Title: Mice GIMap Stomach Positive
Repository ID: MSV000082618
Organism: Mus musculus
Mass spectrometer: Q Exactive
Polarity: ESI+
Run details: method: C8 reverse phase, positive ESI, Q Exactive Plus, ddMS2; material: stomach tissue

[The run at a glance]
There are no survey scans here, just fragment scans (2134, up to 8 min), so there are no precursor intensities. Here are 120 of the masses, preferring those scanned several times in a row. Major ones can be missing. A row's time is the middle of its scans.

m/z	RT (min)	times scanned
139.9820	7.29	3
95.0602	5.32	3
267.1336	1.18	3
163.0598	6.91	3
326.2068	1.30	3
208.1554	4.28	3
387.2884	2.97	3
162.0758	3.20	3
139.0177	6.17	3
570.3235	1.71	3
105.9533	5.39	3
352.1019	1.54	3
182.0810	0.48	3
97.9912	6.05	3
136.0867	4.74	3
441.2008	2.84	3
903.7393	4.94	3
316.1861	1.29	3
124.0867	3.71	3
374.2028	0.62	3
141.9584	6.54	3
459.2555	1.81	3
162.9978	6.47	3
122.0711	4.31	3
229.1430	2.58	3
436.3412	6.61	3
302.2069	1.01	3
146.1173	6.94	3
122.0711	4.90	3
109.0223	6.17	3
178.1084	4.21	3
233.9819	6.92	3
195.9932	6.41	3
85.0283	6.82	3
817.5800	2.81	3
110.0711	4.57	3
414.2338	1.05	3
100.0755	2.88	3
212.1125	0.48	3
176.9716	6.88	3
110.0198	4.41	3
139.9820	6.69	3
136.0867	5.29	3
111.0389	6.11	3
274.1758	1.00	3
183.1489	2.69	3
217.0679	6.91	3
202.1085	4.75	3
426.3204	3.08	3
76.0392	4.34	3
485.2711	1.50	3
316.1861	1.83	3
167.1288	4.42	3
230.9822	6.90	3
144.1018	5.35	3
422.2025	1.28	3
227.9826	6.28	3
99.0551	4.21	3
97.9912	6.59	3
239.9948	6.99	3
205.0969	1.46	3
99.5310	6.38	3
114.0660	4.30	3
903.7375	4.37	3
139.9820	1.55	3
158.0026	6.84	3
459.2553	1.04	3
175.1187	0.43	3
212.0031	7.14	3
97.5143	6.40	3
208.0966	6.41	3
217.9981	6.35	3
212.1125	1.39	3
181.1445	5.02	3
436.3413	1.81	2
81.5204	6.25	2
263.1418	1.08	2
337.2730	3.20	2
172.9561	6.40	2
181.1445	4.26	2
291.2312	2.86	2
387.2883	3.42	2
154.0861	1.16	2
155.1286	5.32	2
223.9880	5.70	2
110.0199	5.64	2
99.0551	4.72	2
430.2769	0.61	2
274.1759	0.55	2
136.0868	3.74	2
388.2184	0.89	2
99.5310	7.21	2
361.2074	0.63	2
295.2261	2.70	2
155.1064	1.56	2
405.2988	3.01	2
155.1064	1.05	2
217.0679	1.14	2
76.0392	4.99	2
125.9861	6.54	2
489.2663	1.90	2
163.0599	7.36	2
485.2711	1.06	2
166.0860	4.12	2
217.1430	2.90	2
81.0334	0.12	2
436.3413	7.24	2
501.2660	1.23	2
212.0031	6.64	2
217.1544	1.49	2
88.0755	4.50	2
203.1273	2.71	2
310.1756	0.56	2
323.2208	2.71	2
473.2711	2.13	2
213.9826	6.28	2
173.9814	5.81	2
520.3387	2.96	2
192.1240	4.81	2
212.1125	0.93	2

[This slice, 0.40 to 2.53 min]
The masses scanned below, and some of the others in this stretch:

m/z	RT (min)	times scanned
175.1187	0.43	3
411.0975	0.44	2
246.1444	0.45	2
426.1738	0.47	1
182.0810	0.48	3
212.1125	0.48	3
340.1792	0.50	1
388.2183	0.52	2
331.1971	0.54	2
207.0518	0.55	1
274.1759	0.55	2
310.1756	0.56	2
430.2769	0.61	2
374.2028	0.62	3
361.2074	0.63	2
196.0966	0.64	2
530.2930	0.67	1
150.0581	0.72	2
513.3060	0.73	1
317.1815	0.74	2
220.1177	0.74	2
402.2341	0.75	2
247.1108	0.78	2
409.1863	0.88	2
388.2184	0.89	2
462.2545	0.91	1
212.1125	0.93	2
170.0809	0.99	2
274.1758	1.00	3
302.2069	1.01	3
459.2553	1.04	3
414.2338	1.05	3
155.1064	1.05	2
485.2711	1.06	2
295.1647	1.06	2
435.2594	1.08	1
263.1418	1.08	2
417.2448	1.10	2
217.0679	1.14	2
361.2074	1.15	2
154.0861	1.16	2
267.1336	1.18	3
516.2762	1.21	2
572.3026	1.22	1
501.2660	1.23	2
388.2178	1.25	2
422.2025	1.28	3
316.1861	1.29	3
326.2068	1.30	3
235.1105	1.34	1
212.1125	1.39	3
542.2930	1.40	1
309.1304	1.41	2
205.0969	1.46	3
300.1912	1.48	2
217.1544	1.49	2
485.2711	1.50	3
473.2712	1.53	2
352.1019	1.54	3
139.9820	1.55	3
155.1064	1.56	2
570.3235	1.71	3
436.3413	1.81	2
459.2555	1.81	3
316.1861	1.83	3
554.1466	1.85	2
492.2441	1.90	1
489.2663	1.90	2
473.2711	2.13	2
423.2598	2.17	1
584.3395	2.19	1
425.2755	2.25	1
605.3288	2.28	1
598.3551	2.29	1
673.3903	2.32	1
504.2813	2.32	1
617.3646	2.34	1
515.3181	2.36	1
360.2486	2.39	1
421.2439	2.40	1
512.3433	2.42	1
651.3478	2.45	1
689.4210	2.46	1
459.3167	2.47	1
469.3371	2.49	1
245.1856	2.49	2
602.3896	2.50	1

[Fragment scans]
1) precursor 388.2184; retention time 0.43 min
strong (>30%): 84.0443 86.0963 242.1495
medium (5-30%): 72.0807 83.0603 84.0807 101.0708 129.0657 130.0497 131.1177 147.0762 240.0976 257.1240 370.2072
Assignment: [M+H]+ of C16H29N5O6; a weak lead is Leu-Gln-Gln, CC(C)CC(N)C(=O)NC(CCC(N)=O)C(=O)NC(CCC(N)=O)C(=O)O or something close to it. Class: Polypeptides.
Possible structures for C16H29N5O6 [M+H]+ (probability):
  18% Leu-Gln-Gln, CC(C)CC(N)C(=O)NC(CCC(N)=O)C(=O)NC(CCC(N)=O)C(=O)O
  82% other
Assigned peaks:
  72.0807 = C4H10N+
  83.0603 = C4H7N2+
  84.0443 = C4H6NO+
  84.0807 = C5H10N+
  86.0963 = C5H12N+
  101.0708 = C4H9N2O+
  129.0657 = C5H9N2O2+
  130.0497 = C5H8NO3+
  131.1177 = C6H15N2O+
  147.0762 = C5H11N2O3+
  240.0976 = C10H14N3O4+
  242.1495 = C11H20N3O3+
  257.1240 = C10H17N4O4+
  370.2072 = C16H28N5O5+ loss of H2O

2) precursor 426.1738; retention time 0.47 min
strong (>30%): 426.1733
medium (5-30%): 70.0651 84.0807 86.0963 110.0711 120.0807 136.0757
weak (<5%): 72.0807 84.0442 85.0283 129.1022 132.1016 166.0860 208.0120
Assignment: Elutes with scan 1, and together they fit one molecule, C16H29N5O6, as [M+H]+ there and [M+K]+ here. The ion is then C16H29KN5O6+.
Assigned peaks:
  70.0651 = C4H8N+
  72.0807 = C4H10N+
  84.0442 = C4H6NO+
  84.0807 = C5H10N+
  85.0283 = C4H5O2+
  86.0963 = C5H12N+
  110.0711 = C5H8N3+
  120.0807 = C8H10N+
  129.1022 = C6H13N2O+
  132.1016 = C6H14NO2+
  136.0757 = C8H10NO+
  166.0860 = C9H12NO2+
  208.0120 = C6H7KN3O3+
  426.1733 = precursor

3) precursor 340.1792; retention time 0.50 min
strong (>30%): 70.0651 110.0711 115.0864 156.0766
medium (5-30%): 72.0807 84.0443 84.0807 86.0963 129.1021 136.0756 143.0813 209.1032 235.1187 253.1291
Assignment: Formula candidates: C15H26N5O2S+ 0.16. Fragments with one fitting formula: 156.0766 C6H10N3O2+, 143.0813 C6H11N2O2+, 136.0756 C8H10NO+, 129.1021 C6H13N2O+, 115.0864 C5H11N2O+, 110.0711 C5H8N3+, 86.0963 C5H12N+, 84.0807 C5H10N+, 84.0443 C4H6NO+, 72.0807 C4H10N+, 70.0651 C4H8N+. Often a marker: 110.0711 (histidine immonium), 86.0963 (leucine or isoleucine immonium), 84.0807 (lysine or pipecolate immonium); isomers are possible.

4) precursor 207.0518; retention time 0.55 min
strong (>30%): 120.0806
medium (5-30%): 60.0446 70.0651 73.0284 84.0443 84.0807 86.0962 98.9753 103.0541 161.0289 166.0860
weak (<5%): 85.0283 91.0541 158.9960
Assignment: Fragments with one fitting formula: 103.0541 C8H7+, 86.0962 C5H12N+, 84.0807 C5H10N+, 84.0443 C4H6NO+, 73.0284 C3H5O2+, 70.0651 C4H8N+, 60.0446 C2H6NO+.

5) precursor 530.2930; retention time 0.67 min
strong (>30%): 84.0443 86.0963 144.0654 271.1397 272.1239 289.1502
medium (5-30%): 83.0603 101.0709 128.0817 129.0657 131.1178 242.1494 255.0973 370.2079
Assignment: C22H40N7O8+; most likely C22H39N7O8 as [M+H]+. No structure assigned. A better scan would help confirm this.
Assigned peaks:
  83.0603 = C4H7N2+
  84.0443 = C4H6NO+
  86.0963 = C5H12N+
  101.0709 = C4H9N2O+
  128.0817 = C5H10N3O+
  129.0657 = C5H9N2O2+
  131.1178 = C6H15N2O+
  144.0654 = C6H10NO3+
  242.1494 = C11H20N3O3+
  255.0973 = C11H15N2O5+
  271.1397 = C11H19N4O4+
  272.1239 = C11H18N3O5+
  289.1502 = C11H21N4O5+
  370.2079 = C16H28N5O5+

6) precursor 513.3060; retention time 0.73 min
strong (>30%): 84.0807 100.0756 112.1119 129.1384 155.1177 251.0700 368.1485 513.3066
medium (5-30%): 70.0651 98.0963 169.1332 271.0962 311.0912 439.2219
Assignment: Formula candidates: C28H41N4O5+ 0.57. Top candidate: [M+H]+ of C28H40N4O5. Assuming C28H41N4O5+: peaks explained: 439.2219 C25H31N2O5+, 368.1485 C21H22NO5+, 311.0912 C18H15O5+, 271.0962 C16H15O4+, 251.0700 C16H11O3+, 169.1332 C9H17N2O+, 155.1177 C8H15N2O+, 129.1384 C7H17N2+, 112.1119 C7H14N+, 100.0756 C5H10NO+, 98.0963 C6H12N+, 84.0807 C5H10N+, 70.0651 C4H8N+.

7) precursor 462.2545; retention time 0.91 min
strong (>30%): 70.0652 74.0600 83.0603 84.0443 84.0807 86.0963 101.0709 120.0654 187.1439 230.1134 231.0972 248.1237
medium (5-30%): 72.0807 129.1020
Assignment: Ion formula probably C19H36N5O8+.
Assigned peaks:
  70.0652 = C4H8N+
  72.0807 = C4H10N+
  74.0600 = C3H8NO+
  83.0603 = C4H7N2+
  84.0443 = C4H6NO+
  84.0807 = C5H10N+
  86.0963 = C5H12N+
  101.0709 = C4H9N2O+
  120.0654 = C4H10NO3+
  129.1020 = C6H13N2O+
  187.1439 = C9H19N2O2+
  230.1134 = C9H16N3O4+
  231.0972 = C9H15N2O5+
  248.1237 = C9H18N3O5+

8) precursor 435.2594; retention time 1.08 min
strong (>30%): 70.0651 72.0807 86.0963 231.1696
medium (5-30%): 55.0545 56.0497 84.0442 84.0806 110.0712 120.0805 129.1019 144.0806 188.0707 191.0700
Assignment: Ion formula probably C22H35N4O5+. This spectrum alone may not be enough to confirm it.
Assigned peaks:
  55.0545 = C4H7+
  56.0497 = C3H6N+
  70.0651 = C4H8N+
  72.0807 = C4H10N+
  84.0442 = C4H6NO+
  84.0806 = C5H10N+
  86.0963 = C5H12N+
  110.0712 = C5H8N3+
  120.0805 = C8H10N+
  129.1019 = C6H13N2O+
  144.0806 = C10H10N+
  188.0707 = C11H10NO2+
  191.0700 = C11H11O3+
  231.1696 = C11H23N2O3+

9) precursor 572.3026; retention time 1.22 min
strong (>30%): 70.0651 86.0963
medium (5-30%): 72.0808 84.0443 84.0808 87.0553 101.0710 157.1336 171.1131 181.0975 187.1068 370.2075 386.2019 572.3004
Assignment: Formula candidates: C24H42N7O9+ 0.18. Fragments with one fitting formula: 171.1131 C8H15N2O2+, 157.1336 C8H17N2O+, 101.0710 C4H9N2O+, 87.0553 C3H7N2O+, 86.0963 C5H12N+, 84.0808 C5H10N+, 84.0443 C4H6NO+, 72.0808 C4H10N+, 70.0651 C4H8N+. Often a marker: 86.0963 (leucine or isoleucine immonium), 84.0443 (glutamate or glutamine fragment), 70.0651 (proline immonium); isomers are possible.

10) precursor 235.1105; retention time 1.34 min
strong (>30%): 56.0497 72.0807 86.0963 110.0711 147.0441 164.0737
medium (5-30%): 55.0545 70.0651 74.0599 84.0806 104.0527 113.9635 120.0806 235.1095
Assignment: Ion formula probably C9H19N2O3S+. Class: Carboxylic acids and derivatives.
Assigned peaks:
  55.0545 = C4H7+
  56.0497 = C3H6N+
  70.0651 = C4H8N+
  72.0807 = C4H10N+
  74.0599 = C3H8NO+
  84.0806 = C5H10N+
  86.0963 = C5H12N+
  104.0527 = C4H10NS+
  113.9635 = C3NO2S+
  120.0806 = C8H10N+
  164.0737 = C6H14NO2S+ loss of C3H5NO
  235.1095 = precursor

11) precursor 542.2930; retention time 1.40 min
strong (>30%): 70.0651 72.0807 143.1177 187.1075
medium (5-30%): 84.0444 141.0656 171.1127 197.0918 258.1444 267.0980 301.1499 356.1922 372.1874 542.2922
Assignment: C23H40N7O8+; most likely C23H39N7O8 as [M+H]+. No structure assigned. Class: Polypeptides.
Assigned peaks:
  70.0651 = C4H8N+
  72.0807 = C4H10N+
  84.0444 = C4H6NO+
  141.0656 = C6H9N2O2+
  143.1177 = C7H15N2O+
  171.1127 = C8H15N2O2+
  187.1075 = C8H15N2O3+
  197.0918 = C9H13N2O3+
  258.1444 = C11H20N3O4+
  301.1499 = C12H21N4O5+
  356.1922 = C15H26N5O5+
  372.1874 = C15H26N5O6+
  542.2922 = precursor

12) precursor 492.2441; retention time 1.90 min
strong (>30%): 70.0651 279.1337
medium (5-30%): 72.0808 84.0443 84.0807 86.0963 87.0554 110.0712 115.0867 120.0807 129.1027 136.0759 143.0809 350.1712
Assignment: Ion formula probably C23H34N5O7+. This spectrum alone may not be enough to confirm it.
Possible structures for C23H33N5O7 [M+H]+ (probability):
  10% CC(C)C(NC(=O)CN)C(=O)N1CC(O)CC1C(=O)NCC(=O)NC(Cc1ccccc1)C(=O)O (in silico)
  90% other
Assigned peaks:
  70.0651 = C4H8N+
  72.0808 = C4H10N+
  84.0443 = C4H6NO+
  84.0807 = C5H10N+
  86.0963 = C5H12N+
  87.0554 = C3H7N2O+
  110.0712 = C5H8N3+
  115.0867 = C5H11N2O+
  120.0807 = C8H10N+
  129.1027 = C6H13N2O+
  136.0759 = C8H10NO+
  143.0809 = C6H11N2O2+
  279.1337 = C14H19N2O4+
  350.1712 = C17H24N3O5+

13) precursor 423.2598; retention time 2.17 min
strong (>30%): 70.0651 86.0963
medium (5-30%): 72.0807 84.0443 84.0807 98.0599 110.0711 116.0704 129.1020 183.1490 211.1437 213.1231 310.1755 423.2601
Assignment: C21H35N4O5+; most likely C21H34N4O5 as [M+H]+. No structure assigned.
Possible structures for C21H34N4O5 [M+H]+ (probability):
  12% CC(C)CC(N)C(=O)N1CCCC1C(=O)N1CCCC1C(=O)N1CCCC1C(=O)O (in silico)
  9% CCC(C)C(N)C(=O)N1CCCC1C(=O)N1CCCC1C(=O)N1CCCC1C(=O)O (in silico)
  79% other
Assigned peaks:
  70.0651 = C4H8N+
  72.0807 = C4H10N+
  84.0443 = C4H6NO+
  84.0807 = C5H10N+
  86.0963 = C5H12N+
  98.0599 = C5H8NO+
  110.0711 = C5H8N3+
  116.0704 = C5H10NO2+
  129.1020 = C6H13N2O+
  183.1490 = C10H19N2O+
  211.1437 = C11H19N2O2+
  213.1231 = C10H17N2O3+
  310.1755 = C15H24N3O4+
  423.2601 = precursor

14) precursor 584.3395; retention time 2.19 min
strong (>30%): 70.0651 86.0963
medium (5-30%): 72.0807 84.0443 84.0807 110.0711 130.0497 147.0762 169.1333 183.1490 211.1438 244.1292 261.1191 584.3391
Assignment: C26H46N7O8+; most likely C26H45N7O8 as [M+H]+. No structure assigned. Class: Polypeptides.
Assigned peaks:
  70.0651 = C4H8N+
  72.0807 = C4H10N+
  84.0443 = C4H6NO+
  84.0807 = C5H10N+
  86.0963 = C5H12N+
  110.0711 = C5H8N3+
  130.0497 = C5H8NO3+
  147.0762 = C5H11N2O3+
  169.1333 = C9H17N2O+
  183.1490 = C10H19N2O+
  211.1438 = C11H19N2O2+
  261.1191 = C9H17N4O5+
  584.3391 = precursor

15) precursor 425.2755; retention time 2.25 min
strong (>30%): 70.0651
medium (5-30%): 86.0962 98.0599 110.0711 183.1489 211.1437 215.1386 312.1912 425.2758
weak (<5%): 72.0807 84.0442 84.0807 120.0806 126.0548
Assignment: C21H37N4O5+; most likely C21H36N4O5 as [M+H]+. No structure assigned. Class: Polypeptides.
Possible structures for C21H36N4O5 [M+H]+ (probability):
  12% CCC(C)C(N)C(=O)N1CCCC1C(=O)N1CCCC1C(=O)NC(C(=O)O)C(C)C (in silico)
  6% CC(C)CC(N)C(=O)N1CCCC1C(=O)N1CCCC1C(=O)NC(C(=O)O)C(C)C (in silico)
  82% other
Assigned peaks:
  70.0651 = C4H8N+
  72.0807 = C4H10N+
  86.0962 = C5H12N+
  98.0599 = C5H8NO+
  110.0711 = C5H8N3+
  183.1489 = C10H19N2O+
  211.1437 = C11H19N2O2+
  215.1386 = C10H19N2O3+
  312.1912 = C15H26N3O4+
  425.2758 = precursor

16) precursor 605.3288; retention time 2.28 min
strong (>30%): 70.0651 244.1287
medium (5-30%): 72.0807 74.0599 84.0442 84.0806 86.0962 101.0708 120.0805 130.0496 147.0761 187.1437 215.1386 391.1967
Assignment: C29H45N6O8+; most likely C29H44N6O8 as [M+H]+. No structure assigned.
Assigned peaks:
  70.0651 = C4H8N+
  72.0807 = C4H10N+
  74.0599 = C3H8NO+
  84.0442 = C4H6NO+
  84.0806 = C5H10N+
  86.0962 = C5H12N+
  101.0708 = C4H9N2O+
  120.0805 = C8H10N+
  130.0496 = C5H8NO3+
  147.0761 = C5H11N2O3+
  187.1437 = C9H19N2O2+
  215.1386 = C10H19N2O3+
  244.1287 = C10H18N3O4+
  391.1967 = C19H27N4O5+

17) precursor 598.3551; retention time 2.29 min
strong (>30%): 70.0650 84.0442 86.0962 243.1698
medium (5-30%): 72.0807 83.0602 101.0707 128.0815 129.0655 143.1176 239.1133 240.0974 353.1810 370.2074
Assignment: C27H48N7O8+; most likely C27H47N7O8 as [M+H]+. No structure assigned. Class: Polypeptides.
Possible structures for C27H47N7O8 [M+H]+ (probability):
  7% CC(C)CC(NC(=O)C(CCC(N)=O)NC(=O)C(N)CCC(N)=O)C(=O)NC(CC(C)C)C(=O)N1CCCC1C(=O)O (in silico)
  7% CCC(C)C(NC(=O)C(CCC(N)=O)NC(=O)C(N)CCC(N)=O)C(=O)NC(CC(C)C)C(=O)N1CCCC1C(=O)O (in silico)
  86% other
Assigned peaks:
  70.0650 = C4H8N+
  72.0807 = C4H10N+
  83.0602 = C4H7N2+
  84.0442 = C4H6NO+
  86.0962 = C5H12N+
  101.0707 = C4H9N2O+
  128.0815 = C5H10N3O+
  129.0655 = C5H9N2O2+
  143.1176 = C7H15N2O+
  239.1133 = C10H15N4O3+
  240.0974 = C10H14N3O4+
  243.1698 = C12H23N2O3+
  353.1810 = C16H25N4O5+
  370.2074 = C16H28N5O5+

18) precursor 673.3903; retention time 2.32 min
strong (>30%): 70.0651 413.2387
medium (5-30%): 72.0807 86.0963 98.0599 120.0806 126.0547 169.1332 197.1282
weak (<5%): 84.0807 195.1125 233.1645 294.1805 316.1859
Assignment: C34H53N6O8+; most likely C34H52N6O8 as [M+H]+. No structure assigned. Class: Polypeptides.
Assigned peaks:
  70.0651 = C4H8N+
  72.0807 = C4H10N+
  86.0963 = C5H12N+
  98.0599 = C5H8NO+
  120.0806 = C8H10N+
  126.0547 = C6H8NO2+
  169.1332 = C9H17N2O+
  197.1282 = C10H17N2O2+
  294.1805 = C15H24N3O3+
  316.1859 = C14H26N3O5+
  413.2387 = C19H33N4O6+

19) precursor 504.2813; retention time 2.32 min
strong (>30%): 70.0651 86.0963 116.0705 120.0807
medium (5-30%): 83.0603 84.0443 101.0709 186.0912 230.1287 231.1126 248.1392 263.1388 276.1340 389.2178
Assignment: C25H38N5O6+; most likely C25H37N5O6 as [M+H]+. No structure assigned.
Possible structures for C25H37N5O6 [M+H]+ (probability):
  9% CCC(C)C(NC(=O)C(Cc1ccccc1)NC(=O)C(N)CCC(N)=O)C(=O)N1CCCC1C(=O)O (in silico)
  6% CC(C)CC(NC(=O)C(Cc1ccccc1)NC(=O)C(N)CCC(N)=O)C(=O)N1CCCC1C(=O)O (in silico)
  85% other
Assigned peaks:
  70.0651 = C4H8N+
  83.0603 = C4H7N2+
  84.0443 = C4H6NO+
  86.0963 = C5H12N+
  101.0709 = C4H9N2O+
  116.0705 = C5H10NO2+
  120.0807 = C8H10N+
  186.0912 = C12H12NO+
  230.1287 = C13H16N3O+
  231.1126 = C13H15N2O2+
  248.1392 = C13H18N3O2+
  263.1388 = C14H19N2O3+
  276.1340 = C14H18N3O3+
  389.2178 = C20H29N4O4+

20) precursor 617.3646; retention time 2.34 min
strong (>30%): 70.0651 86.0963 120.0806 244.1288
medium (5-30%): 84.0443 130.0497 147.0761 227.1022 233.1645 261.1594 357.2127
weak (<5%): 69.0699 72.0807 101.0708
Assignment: C31H49N6O7+; most likely C31H48N6O7 as [M+H]+. No structure assigned. Class: Polypeptides.
Assigned peaks:
  70.0651 = C4H8N+
  84.0443 = C4H6NO+
  86.0963 = C5H12N+
  120.0806 = C8H10N+
  130.0497 = C5H8NO3+
  147.0761 = C5H11N2O3+
  227.1022 = C10H15N2O4+
  233.1645 = C14H21N2O+
  244.1288 = C10H18N3O4+
  261.1594 = C15H21N2O2+
  357.2127 = C16H29N4O5+

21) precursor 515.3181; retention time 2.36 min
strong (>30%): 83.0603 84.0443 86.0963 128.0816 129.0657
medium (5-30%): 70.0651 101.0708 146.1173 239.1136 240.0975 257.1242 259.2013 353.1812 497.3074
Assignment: C23H43N6O7+; most likely C23H42N6O7 as [M+H]+. No structure assigned.
Assigned peaks:
  70.0651 = C4H8N+
  83.0603 = C4H7N2+
  84.0443 = C4H6NO+
  86.0963 = C5H12N+
  101.0708 = C4H9N2O+
  128.0816 = C5H10N3O+
  129.0657 = C5H9N2O2+
  146.1173 = C7H16NO2+
  239.1136 = C10H15N4O3+
  240.0975 = C10H14N3O4+
  257.1242 = C10H17N4O4+
  259.2013 = C13H27N2O3+
  353.1812 = C16H25N4O5+
  497.3074 = C23H41N6O6+ loss of H2O

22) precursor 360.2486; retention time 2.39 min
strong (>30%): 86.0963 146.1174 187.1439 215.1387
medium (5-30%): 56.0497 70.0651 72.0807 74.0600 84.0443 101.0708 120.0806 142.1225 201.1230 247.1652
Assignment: C17H34N3O5+; most likely C17H33N3O5 as [M+H]+. No structure assigned. Class: Polypeptides.
Assigned peaks:
  56.0497 = C3H6N+
  70.0651 = C4H8N+
  72.0807 = C4H10N+
  74.0600 = C3H8NO+
  84.0443 = C4H6NO+
  86.0963 = C5H12N+
  101.0708 = C4H9N2O+
  120.0806 = C8H10N+
  142.1225 = C8H16NO+
  146.1174 = C7H16NO2+
  187.1439 = C9H19N2O2+
  201.1230 = C9H17N2O3+
  215.1387 = C10H19N2O3+
  247.1652 = C11H23N2O4+

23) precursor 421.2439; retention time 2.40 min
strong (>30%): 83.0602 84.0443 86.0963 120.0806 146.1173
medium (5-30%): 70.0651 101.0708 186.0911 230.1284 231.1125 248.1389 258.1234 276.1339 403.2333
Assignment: C21H33N4O5+; most likely C21H32N4O5 as [M+H]+. No structure assigned.
Possible structures for C21H32N4O5 [M+H]+ (probability):
  12% COC(=O)C(CC(C)C)NC(=O)C(Cc1ccccc1)NC(=O)C(N)CCC(N)=O (in silico)
  5% CCC(C)C(NC(=O)C(Cc1ccccc1)NC(=O)C(N)CCC(N)=O)C(=O)OC (in silico)
  83% other
Assigned peaks:
  70.0651 = C4H8N+
  83.0602 = C4H7N2+
  84.0443 = C4H6NO+
  86.0963 = C5H12N+
  101.0708 = C4H9N2O+
  120.0806 = C8H10N+
  146.1173 = C7H16NO2+
  186.0911 = C12H12NO+
  230.1284 = C13H16N3O+
  231.1125 = C13H15N2O2+
  248.1389 = C13H18N3O2+
  258.1234 = C14H16N3O2+
  276.1339 = C14H18N3O3+
  403.2333 = C21H31N4O4+ loss of H2O

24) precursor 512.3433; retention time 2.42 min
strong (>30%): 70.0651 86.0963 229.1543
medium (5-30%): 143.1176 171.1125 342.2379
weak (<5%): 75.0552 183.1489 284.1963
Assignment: C25H46N5O6+; most likely C25H45N5O6 as [M+H]+. No structure assigned.
Assigned peaks:
  70.0651 = C4H8N+
  86.0963 = C5H12N+
  143.1176 = C7H15N2O+
  171.1125 = C8H15N2O2+
  229.1543 = C11H21N2O3+
  342.2379 = C17H32N3O4+

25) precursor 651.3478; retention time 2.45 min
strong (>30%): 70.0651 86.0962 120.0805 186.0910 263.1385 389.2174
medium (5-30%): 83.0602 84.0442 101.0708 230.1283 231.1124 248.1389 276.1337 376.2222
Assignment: C34H47N6O7+; most likely C34H46N6O7 as [M+H]+. No structure assigned.
Assigned peaks:
  70.0651 = C4H8N+
  83.0602 = C4H7N2+
  84.0442 = C4H6NO+
  86.0962 = C5H12N+
  101.0708 = C4H9N2O+
  120.0805 = C8H10N+
  186.0910 = C12H12NO+
  230.1283 = C13H16N3O+
  231.1124 = C13H15N2O2+
  248.1389 = C13H18N3O2+
  263.1385 = C14H19N2O3+
  276.1337 = C14H18N3O3+
  376.2222 = C20H30N3O4+
  389.2174 = C20H29N4O4+

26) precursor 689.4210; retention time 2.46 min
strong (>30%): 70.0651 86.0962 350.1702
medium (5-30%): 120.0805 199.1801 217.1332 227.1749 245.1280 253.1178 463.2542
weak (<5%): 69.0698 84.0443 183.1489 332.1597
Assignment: C35H57N6O8+; most likely C35H56N6O8 as [M+H]+. No structure assigned. Class: Polypeptides.
Assigned peaks:
  70.0651 = C4H8N+
  86.0962 = C5H12N+
  120.0805 = C8H10N+
  199.1801 = C11H23N2O+
  217.1332 = C13H17N2O+
  227.1749 = C12H23N2O2+
  245.1280 = C14H17N2O2+
  253.1178 = C12H17N2O4+
  350.1702 = C17H24N3O5+
  463.2542 = C23H35N4O6+

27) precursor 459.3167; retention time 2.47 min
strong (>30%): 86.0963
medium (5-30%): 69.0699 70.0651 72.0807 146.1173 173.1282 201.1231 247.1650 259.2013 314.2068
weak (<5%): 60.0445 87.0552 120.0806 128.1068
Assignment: C22H43N4O6+; most likely C22H42N4O6 as [M+H]+. No structure assigned.
Assigned peaks:
  60.0445 = C2H6NO+
  69.0699 = C5H9+
  70.0651 = C4H8N+
  72.0807 = C4H10N+
  86.0963 = C5H12N+
  120.0806 = C8H10N+
  146.1173 = C7H16NO2+
  173.1282 = C8H17N2O2+
  201.1231 = C9H17N2O3+
  247.1650 = C11H23N2O4+
  259.2013 = C13H27N2O3+
  314.2068 = C15H28N3O4+

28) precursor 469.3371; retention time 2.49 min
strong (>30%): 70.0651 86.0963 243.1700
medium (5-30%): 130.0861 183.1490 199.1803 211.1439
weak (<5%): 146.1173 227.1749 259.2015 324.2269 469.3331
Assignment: C24H45N4O5+; most likely C24H44N4O5 as [M+H]+. No structure assigned. Class: Polypeptides.
Assigned peaks:
  70.0651 = C4H8N+
  86.0963 = C5H12N+
  130.0861 = C6H12NO2+
  146.1173 = C7H16NO2+
  183.1490 = C10H19N2O+
  199.1803 = C11H23N2O+
  211.1439 = C11H19N2O2+
  227.1749 = C12H23N2O2+
  243.1700 = C12H23N2O3+
  469.3331 = precursor

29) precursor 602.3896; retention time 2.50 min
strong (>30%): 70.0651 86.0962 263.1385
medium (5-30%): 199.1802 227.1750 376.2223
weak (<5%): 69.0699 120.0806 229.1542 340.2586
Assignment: C32H52N5O6+; most likely C32H51N5O6 as [M+H]+. No structure assigned.
Assigned peaks:
  70.0651 = C4H8N+
  86.0962 = C5H12N+
  199.1802 = C11H23N2O+
  227.1750 = C12H23N2O2+
  263.1385 = C14H19N2O3+
  376.2223 = C20H30N3O4+

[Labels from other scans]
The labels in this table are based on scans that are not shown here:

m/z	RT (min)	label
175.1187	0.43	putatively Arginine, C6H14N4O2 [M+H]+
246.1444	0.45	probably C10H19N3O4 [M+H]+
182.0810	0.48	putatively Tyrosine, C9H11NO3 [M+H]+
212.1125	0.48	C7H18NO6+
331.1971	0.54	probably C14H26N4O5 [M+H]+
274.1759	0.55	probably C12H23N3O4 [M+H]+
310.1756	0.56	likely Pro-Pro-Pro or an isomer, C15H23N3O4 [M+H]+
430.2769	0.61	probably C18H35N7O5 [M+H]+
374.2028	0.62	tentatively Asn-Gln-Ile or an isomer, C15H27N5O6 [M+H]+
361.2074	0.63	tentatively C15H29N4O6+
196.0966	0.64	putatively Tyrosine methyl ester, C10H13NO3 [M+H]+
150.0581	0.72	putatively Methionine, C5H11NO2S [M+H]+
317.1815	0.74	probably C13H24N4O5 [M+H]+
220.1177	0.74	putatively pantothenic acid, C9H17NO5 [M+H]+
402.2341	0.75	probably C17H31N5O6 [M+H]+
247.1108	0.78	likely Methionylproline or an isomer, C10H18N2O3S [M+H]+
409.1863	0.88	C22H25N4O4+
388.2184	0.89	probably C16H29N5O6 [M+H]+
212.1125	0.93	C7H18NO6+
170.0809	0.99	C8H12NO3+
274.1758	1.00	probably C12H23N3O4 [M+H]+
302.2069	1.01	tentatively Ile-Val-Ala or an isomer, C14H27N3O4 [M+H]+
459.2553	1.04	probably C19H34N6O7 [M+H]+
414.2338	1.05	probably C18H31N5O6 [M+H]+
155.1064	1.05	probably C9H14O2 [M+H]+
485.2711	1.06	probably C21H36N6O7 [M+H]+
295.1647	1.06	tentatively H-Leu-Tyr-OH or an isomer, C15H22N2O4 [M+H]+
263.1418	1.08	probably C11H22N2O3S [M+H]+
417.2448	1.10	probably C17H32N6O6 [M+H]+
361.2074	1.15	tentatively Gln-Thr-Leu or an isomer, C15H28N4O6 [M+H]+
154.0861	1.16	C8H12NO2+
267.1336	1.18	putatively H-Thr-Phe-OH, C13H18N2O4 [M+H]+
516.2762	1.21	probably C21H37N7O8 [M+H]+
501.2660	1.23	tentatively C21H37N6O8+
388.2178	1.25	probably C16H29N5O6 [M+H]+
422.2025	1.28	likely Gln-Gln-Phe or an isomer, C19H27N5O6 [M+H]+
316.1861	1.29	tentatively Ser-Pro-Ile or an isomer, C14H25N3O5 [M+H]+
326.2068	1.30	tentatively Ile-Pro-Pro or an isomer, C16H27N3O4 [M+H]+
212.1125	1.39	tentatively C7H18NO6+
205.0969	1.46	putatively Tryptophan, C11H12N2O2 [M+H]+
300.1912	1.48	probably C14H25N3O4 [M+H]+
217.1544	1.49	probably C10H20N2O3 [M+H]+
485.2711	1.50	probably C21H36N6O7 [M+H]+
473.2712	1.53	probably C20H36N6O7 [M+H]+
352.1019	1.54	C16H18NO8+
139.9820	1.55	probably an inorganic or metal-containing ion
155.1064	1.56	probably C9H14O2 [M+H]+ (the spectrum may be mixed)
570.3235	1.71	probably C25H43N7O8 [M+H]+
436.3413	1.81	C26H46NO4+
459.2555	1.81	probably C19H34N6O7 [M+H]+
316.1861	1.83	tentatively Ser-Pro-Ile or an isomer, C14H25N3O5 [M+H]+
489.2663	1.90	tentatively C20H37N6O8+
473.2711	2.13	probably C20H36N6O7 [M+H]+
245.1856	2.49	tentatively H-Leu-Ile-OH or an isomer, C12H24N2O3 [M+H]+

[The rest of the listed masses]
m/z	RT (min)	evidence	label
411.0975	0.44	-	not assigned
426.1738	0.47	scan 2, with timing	probably [M+K]+ of the molecule that gives 388.2183 (tentatively Leu-Gln-Gln or an isomer)
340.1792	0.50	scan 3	not assigned
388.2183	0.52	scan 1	tentatively Leu-Gln-Gln or an isomer, C16H29N5O6 [M+H]+
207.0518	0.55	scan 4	not assigned
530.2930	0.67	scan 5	probably C22H39N7O8 [M+H]+
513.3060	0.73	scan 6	not assigned
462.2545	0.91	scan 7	tentatively C19H36N5O8+
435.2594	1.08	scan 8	tentatively C22H35N4O5+
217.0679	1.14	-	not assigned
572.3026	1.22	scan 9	not assigned
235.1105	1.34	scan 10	tentatively C9H19N2O3S+
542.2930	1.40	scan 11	probably C23H39N7O8 [M+H]+
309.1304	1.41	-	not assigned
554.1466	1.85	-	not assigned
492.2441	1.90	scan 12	tentatively C23H34N5O7+
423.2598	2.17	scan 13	probably C21H34N4O5 [M+H]+
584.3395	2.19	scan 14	probably C26H45N7O8 [M+H]+
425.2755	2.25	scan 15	probably C21H36N4O5 [M+H]+
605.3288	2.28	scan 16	probably C29H44N6O8 [M+H]+
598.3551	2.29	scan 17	probably C27H47N7O8 [M+H]+
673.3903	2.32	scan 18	probably C34H52N6O8 [M+H]+
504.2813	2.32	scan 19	probably C25H37N5O6 [M+H]+
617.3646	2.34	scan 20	probably C31H48N6O7 [M+H]+
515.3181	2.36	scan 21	probably C23H42N6O7 [M+H]+
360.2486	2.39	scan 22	probably C17H33N3O5 [M+H]+
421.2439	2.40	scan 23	probably C21H32N4O5 [M+H]+
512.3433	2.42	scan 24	probably C25H45N5O6 [M+H]+
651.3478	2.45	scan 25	probably C34H46N6O7 [M+H]+
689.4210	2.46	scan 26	probably C35H56N6O8 [M+H]+
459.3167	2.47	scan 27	probably C22H42N4O6 [M+H]+
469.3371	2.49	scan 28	probably C24H44N4O5 [M+H]+
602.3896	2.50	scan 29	probably C32H51N5O6 [M+H]+

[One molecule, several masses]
- At 0.52 min, 2 masses probably come from one molecule, tentatively Leu-Gln-Gln or an isomer (C16H29N5O6): 388.2183 [M+H]+ and 426.1738 [M+K]+.